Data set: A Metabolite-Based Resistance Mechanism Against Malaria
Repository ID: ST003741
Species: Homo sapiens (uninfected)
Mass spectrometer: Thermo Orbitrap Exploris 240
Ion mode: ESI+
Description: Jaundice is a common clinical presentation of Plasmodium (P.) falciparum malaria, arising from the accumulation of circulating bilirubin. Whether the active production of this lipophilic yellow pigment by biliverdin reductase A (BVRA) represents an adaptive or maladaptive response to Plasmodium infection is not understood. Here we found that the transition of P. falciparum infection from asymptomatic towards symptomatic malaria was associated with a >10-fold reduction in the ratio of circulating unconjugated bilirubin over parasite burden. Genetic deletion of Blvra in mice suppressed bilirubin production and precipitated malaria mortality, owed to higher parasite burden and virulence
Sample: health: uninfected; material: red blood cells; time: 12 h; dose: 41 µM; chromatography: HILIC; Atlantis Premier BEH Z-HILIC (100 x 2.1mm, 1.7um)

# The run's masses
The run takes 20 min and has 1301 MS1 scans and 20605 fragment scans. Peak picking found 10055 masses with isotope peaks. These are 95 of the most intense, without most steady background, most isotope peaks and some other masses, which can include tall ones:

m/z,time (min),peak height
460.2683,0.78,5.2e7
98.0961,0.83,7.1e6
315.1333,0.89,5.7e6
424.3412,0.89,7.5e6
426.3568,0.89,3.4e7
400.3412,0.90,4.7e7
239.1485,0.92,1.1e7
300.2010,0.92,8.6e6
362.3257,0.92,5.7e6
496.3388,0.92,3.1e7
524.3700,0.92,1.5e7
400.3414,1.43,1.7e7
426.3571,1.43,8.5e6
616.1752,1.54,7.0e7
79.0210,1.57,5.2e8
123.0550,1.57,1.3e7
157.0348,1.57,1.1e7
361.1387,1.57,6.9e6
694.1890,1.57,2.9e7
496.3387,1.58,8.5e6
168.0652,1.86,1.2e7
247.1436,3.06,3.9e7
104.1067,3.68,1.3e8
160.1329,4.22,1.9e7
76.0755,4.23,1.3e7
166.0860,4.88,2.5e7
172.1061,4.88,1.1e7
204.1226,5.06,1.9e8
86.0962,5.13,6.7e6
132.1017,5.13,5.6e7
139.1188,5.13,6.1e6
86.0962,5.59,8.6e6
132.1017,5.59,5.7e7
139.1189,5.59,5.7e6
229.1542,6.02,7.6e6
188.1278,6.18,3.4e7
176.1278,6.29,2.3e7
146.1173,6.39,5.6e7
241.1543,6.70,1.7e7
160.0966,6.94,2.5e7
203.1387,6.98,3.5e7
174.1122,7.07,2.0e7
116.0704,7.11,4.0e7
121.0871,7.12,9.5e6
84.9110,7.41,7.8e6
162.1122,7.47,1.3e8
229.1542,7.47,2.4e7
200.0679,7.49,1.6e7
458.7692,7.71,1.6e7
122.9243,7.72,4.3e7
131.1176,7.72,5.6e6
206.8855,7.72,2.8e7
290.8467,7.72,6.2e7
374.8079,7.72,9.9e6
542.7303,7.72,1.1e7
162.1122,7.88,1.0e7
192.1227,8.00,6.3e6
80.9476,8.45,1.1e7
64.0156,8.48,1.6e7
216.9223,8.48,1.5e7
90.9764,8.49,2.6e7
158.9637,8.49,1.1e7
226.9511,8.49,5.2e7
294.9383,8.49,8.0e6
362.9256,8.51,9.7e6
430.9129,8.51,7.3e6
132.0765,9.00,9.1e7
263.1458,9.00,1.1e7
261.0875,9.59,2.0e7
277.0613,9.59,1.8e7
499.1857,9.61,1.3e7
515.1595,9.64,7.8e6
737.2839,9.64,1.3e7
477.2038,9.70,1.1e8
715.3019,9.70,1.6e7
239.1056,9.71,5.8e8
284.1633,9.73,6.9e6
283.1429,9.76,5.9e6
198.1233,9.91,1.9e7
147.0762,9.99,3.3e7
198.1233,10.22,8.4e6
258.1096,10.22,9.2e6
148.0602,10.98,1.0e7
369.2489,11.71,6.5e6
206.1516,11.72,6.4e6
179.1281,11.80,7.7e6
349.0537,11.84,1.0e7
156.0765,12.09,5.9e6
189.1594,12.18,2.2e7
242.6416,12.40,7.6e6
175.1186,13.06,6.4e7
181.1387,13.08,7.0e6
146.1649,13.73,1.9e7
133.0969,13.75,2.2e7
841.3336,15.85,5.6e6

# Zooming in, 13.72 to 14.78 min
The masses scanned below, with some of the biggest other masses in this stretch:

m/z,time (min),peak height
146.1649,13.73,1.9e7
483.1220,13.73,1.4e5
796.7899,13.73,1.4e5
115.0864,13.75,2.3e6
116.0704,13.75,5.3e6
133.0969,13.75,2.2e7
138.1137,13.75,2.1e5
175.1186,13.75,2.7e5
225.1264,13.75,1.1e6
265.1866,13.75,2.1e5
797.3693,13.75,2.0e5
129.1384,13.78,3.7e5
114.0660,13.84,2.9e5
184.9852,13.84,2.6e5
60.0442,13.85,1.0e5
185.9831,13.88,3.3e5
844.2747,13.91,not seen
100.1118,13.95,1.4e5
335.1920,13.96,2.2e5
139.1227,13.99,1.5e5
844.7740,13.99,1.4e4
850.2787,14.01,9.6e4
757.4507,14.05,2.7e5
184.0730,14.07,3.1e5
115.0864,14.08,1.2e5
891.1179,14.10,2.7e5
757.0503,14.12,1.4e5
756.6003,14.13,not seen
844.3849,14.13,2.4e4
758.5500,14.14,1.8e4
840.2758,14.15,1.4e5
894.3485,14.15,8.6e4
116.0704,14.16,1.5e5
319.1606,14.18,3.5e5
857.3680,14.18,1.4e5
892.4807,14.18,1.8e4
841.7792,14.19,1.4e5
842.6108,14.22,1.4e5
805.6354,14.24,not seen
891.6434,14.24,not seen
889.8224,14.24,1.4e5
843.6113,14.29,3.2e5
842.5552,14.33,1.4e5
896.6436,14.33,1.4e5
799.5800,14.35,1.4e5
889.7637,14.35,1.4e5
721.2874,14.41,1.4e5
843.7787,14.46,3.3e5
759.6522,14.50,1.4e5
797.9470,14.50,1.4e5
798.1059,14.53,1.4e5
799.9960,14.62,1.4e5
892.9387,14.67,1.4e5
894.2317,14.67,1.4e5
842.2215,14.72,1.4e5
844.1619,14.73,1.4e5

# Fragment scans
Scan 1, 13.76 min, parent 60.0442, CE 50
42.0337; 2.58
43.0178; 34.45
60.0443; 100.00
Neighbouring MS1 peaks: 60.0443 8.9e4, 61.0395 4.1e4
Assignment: Ion formula C2H6NO+; adduct and structure open. Likely class: Carboximidic acids and derivatives.
Fragment ions: 42.0337 = C2H4N+ (loss of H2O); 43.0178 = C2H3O+ (loss of NH3); 60.0443 = C2H6NO+ (precursor)

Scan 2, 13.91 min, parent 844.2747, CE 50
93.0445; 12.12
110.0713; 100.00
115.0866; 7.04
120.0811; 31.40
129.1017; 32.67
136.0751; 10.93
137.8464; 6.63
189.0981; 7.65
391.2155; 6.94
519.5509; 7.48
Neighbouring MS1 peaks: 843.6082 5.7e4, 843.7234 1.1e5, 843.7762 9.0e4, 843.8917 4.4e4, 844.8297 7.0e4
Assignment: By mass alone: 136.0751 C8H10NO+, 129.1017 C6H13N2O+, 120.0811 C8H10N+, 115.0866 C5H11N2O+, 110.0713 C5H8N3+, 93.0445 C5H5N2+.

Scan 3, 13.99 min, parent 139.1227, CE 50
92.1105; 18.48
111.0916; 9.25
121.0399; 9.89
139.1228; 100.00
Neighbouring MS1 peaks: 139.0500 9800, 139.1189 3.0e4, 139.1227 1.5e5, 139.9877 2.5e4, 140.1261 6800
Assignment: Ion formula C8H15N2+; adduct and structure open. A better scan would help confirm this.

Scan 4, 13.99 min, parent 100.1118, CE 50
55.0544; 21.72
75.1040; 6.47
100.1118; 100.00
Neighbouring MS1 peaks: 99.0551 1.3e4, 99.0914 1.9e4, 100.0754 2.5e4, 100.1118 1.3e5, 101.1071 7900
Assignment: Ion formula C6H14N+; adduct and structure open. A better scan would help confirm this. The spectrum may be mixed.
Fragment ions: 55.0544 = C4H7+ (loss of C2H7N); 100.1118 = C6H14N+ (precursor)

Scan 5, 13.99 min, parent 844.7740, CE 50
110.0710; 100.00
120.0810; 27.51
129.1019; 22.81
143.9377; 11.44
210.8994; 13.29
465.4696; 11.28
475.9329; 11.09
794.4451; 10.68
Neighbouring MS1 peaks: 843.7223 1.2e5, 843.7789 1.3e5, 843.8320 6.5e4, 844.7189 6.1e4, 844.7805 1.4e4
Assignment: By mass alone: 129.1019 C6H13N2O+, 120.0810 C8H10N+, 110.0710 C5H8N3+. The spectrum may be mixed.

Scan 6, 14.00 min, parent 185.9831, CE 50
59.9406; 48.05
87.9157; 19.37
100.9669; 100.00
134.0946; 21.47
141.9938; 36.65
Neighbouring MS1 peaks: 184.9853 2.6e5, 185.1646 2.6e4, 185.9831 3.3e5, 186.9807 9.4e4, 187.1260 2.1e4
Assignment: Likely inorganic or metal-containing ion.

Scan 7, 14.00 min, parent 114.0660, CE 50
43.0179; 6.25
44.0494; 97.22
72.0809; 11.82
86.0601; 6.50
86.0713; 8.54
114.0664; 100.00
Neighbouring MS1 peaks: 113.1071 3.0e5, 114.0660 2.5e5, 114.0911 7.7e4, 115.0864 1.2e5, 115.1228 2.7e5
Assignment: [M+H]+ of C4H7N3O, probably Creatinine, CN1CC(=O)NC1=N. Likely class: Carboxylic acids and derivatives.
Structure candidates for C4H7N3O [M+H]+, most likely first: Creatinine, CN1CC(=O)NC1=N 0.87; not listed 0.13
Fragment ions: 43.0179 = C2H3O+ (loss of C2H5N3); 44.0494 = C2H6N+ (loss of C2H2N2O); 86.0713 = C3H8N3+ (loss of CO); 114.0664 = C4H8N3O+ (precursor)

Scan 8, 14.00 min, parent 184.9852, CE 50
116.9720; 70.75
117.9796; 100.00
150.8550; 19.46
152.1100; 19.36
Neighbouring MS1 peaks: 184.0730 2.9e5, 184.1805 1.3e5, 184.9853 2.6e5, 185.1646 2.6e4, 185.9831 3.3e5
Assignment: Likely inorganic or metal-containing ion.

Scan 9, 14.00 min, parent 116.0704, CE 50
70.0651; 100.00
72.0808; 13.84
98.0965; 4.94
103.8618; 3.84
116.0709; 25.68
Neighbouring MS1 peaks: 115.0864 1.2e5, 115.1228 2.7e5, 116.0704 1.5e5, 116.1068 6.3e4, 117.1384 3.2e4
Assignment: C5H10NO2+; most likely C5H9NO2 as [M+H]+. No structure assigned. Likely class: Carboxylic acids and derivatives.
Structure candidates for C5H9NO2 [M+H]+, most likely first: Proline, O=C(O)C1CCCN1 0.37; Allylglycine, C=CCC(N)C(=O)O 0.03; not listed 0.60
Fragment ions: 70.0651 = C4H8N+ (loss of CH2O2); 72.0808 = C4H10N+ (loss of CO2); 116.0709 = C5H10NO2+ (precursor)

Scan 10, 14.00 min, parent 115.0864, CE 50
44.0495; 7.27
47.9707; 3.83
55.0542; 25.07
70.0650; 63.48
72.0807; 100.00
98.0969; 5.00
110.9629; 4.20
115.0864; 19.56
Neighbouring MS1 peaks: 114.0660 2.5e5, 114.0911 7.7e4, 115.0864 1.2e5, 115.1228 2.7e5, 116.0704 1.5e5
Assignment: C5H11N2O+; most likely C5H10N2O as [M+H]+. No structure assigned. The spectrum may be mixed.
Fragment ions: 44.0495 = C2H6N+ (loss of C3H5NO); 55.0542 = C4H7+ (loss of CH4N2O); 70.0650 = C4H8N+ (loss of CH3NO); 72.0807 = C4H10N+ (loss of HNCO); 115.0864 = C5H11N2O+ (precursor)

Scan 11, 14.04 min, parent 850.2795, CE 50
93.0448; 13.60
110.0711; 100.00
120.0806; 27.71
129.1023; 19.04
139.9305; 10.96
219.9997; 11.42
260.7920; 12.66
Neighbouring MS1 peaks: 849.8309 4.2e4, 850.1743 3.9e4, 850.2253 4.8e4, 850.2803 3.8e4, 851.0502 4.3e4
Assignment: By mass alone: 129.1023 C6H13N2O+, 120.0806 C8H10N+, 110.0711 C5H8N3+, 93.0448 C5H5N2+. The spectrum may be mixed.

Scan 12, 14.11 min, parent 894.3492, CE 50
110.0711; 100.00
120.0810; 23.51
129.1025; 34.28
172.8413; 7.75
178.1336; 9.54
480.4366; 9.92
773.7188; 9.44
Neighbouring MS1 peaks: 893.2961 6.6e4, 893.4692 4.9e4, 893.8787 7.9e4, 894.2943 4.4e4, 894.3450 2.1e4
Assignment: By mass alone: 129.1025 C6H13N2O+, 120.0810 C8H10N+, 110.0711 C5H8N3+. The spectrum may be mixed.

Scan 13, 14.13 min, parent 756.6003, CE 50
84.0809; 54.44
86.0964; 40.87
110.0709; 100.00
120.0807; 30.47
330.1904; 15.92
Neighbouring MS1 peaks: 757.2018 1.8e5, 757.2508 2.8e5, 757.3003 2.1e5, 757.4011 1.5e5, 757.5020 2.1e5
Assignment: By mass alone: 120.0807 C8H10N+, 110.0709 C5H8N3+, 86.0964 C5H12N+, 84.0809 C5H10N+.

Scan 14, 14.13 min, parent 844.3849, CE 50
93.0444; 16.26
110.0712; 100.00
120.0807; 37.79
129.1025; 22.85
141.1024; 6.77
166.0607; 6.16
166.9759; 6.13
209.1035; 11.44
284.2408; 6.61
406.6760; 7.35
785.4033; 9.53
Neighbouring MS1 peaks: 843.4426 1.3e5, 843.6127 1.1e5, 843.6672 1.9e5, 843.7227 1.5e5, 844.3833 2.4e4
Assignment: By mass alone: 141.1024 C7H13N2O+, 129.1025 C6H13N2O+, 120.0807 C8H10N+, 110.0712 C5H8N3+, 93.0444 C5H5N2+. The spectrum may be mixed.

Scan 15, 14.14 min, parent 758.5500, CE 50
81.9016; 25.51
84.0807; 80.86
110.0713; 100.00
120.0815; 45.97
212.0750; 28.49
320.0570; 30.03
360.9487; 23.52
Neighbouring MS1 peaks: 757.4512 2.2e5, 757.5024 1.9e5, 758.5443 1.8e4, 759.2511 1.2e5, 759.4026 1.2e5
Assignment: By mass alone: 110.0713 C5H8N3+, 84.0807 C5H10N+. The spectrum may be mixed.

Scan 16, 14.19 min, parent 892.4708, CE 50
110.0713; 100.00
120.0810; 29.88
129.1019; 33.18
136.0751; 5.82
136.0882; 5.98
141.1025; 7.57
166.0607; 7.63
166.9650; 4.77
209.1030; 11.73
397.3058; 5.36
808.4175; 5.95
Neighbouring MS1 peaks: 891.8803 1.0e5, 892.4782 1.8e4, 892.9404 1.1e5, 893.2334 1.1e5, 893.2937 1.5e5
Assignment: By mass alone: 141.1025 C7H13N2O+, 136.0751 C8H10NO+, 129.1019 C6H13N2O+, 120.0810 C8H10N+, 110.0713 C5H8N3+. The spectrum may be mixed.

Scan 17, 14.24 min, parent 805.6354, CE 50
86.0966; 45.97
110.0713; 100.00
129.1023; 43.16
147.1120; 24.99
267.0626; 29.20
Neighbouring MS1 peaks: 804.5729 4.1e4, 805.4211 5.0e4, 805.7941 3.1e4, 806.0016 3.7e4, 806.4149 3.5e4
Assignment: By mass alone: 129.1023 C6H13N2O+, 110.0713 C5H8N3+, 86.0966 C5H12N+.

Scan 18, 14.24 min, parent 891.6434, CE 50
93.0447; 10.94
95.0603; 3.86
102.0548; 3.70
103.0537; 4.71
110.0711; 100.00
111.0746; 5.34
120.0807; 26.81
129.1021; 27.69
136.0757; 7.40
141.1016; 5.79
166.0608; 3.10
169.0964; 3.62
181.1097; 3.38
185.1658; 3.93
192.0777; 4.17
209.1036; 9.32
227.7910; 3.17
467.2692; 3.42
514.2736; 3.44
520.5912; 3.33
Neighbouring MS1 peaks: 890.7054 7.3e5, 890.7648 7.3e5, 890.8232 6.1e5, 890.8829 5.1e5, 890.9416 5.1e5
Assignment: By mass alone: 141.1016 C7H13N2O+, 136.0757 C8H10NO+, 129.1021 C6H13N2O+, 120.0807 C8H10N+, 110.0711 C5H8N3+, 93.0447 C5H5N2+.

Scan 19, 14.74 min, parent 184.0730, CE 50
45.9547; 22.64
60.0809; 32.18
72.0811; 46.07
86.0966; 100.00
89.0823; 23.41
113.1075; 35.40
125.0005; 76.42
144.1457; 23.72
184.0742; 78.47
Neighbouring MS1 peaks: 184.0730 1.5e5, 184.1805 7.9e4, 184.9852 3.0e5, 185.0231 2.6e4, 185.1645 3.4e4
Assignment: Ion formula C5H15NO4P+; adduct and structure open. A better scan would help confirm this.
Fragment ions: 60.0809 = C3H10N+; 72.0811 = C4H10N+; 86.0966 = C5H12N+ (loss of H3PO4); 125.0005 = C2H6O4P+ (loss of C3H9N); 184.0742 = C5H15NO4P+ (precursor)

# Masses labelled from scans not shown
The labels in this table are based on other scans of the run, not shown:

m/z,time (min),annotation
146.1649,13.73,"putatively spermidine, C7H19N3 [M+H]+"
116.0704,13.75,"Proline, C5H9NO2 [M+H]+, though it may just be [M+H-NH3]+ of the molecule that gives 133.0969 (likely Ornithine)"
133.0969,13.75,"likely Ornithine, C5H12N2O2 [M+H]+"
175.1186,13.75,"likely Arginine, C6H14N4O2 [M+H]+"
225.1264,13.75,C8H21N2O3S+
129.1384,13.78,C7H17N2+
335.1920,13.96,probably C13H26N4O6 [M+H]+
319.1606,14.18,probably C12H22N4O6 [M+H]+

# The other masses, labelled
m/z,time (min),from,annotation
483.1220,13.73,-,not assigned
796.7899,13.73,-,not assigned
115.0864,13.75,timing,probably [M+H-H2O]+ of the molecule that gives 133.0969 (likely Ornithine)
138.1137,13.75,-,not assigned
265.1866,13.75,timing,probably [2M+H]+ of the molecule that gives 133.0969 (likely Ornithine)
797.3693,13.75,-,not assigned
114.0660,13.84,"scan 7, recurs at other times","likely Creatinine, C4H7N3O [M+H]+ (perhaps background, or a peak's tail)"
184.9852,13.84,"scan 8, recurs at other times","probably an inorganic or metal-containing ion (perhaps background, or a peak's tail)"
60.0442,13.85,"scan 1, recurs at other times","C2H6NO+ (perhaps background, or a peak's tail)"
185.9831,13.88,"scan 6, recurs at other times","probably an inorganic or metal-containing ion (perhaps background, or a peak's tail)"
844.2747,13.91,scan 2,not assigned
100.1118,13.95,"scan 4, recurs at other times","probably C6H14N+ (the spectrum may be mixed) (perhaps background, or a peak's tail)"
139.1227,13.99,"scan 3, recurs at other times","probably C8H15N2+ (perhaps background, or a peak's tail)"
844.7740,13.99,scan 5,not assigned
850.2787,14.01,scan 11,not assigned
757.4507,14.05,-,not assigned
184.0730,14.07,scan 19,probably C5H15NO4P+
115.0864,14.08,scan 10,probably C5H10N2O [M+H]+ (the spectrum may be mixed)
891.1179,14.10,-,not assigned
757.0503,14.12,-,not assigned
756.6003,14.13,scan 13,not assigned
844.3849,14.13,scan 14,not assigned
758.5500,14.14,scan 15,not assigned
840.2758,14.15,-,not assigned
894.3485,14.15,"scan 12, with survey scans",probably an isotope peak of 892.3521
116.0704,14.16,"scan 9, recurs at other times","probably C5H9NO2 [M+H]+ (perhaps background, or a peak's tail)"
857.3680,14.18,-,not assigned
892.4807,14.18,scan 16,not assigned
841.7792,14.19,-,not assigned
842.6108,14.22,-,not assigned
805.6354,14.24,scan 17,not assigned
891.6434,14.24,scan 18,not assigned
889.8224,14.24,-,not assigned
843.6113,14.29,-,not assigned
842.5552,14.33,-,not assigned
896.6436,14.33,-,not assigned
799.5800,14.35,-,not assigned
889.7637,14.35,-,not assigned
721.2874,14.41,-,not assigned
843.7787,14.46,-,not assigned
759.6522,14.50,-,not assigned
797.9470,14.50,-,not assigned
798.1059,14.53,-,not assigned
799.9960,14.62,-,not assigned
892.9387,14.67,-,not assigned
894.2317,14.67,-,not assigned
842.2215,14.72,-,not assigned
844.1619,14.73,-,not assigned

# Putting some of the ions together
- At 13.75 min, 3 masses probably come from one molecule, likely Ornithine (C5H12N2O2): 133.0969 [M+H]+, 115.0864 [M+H-H2O]+ and 265.1866 [2M+H]+.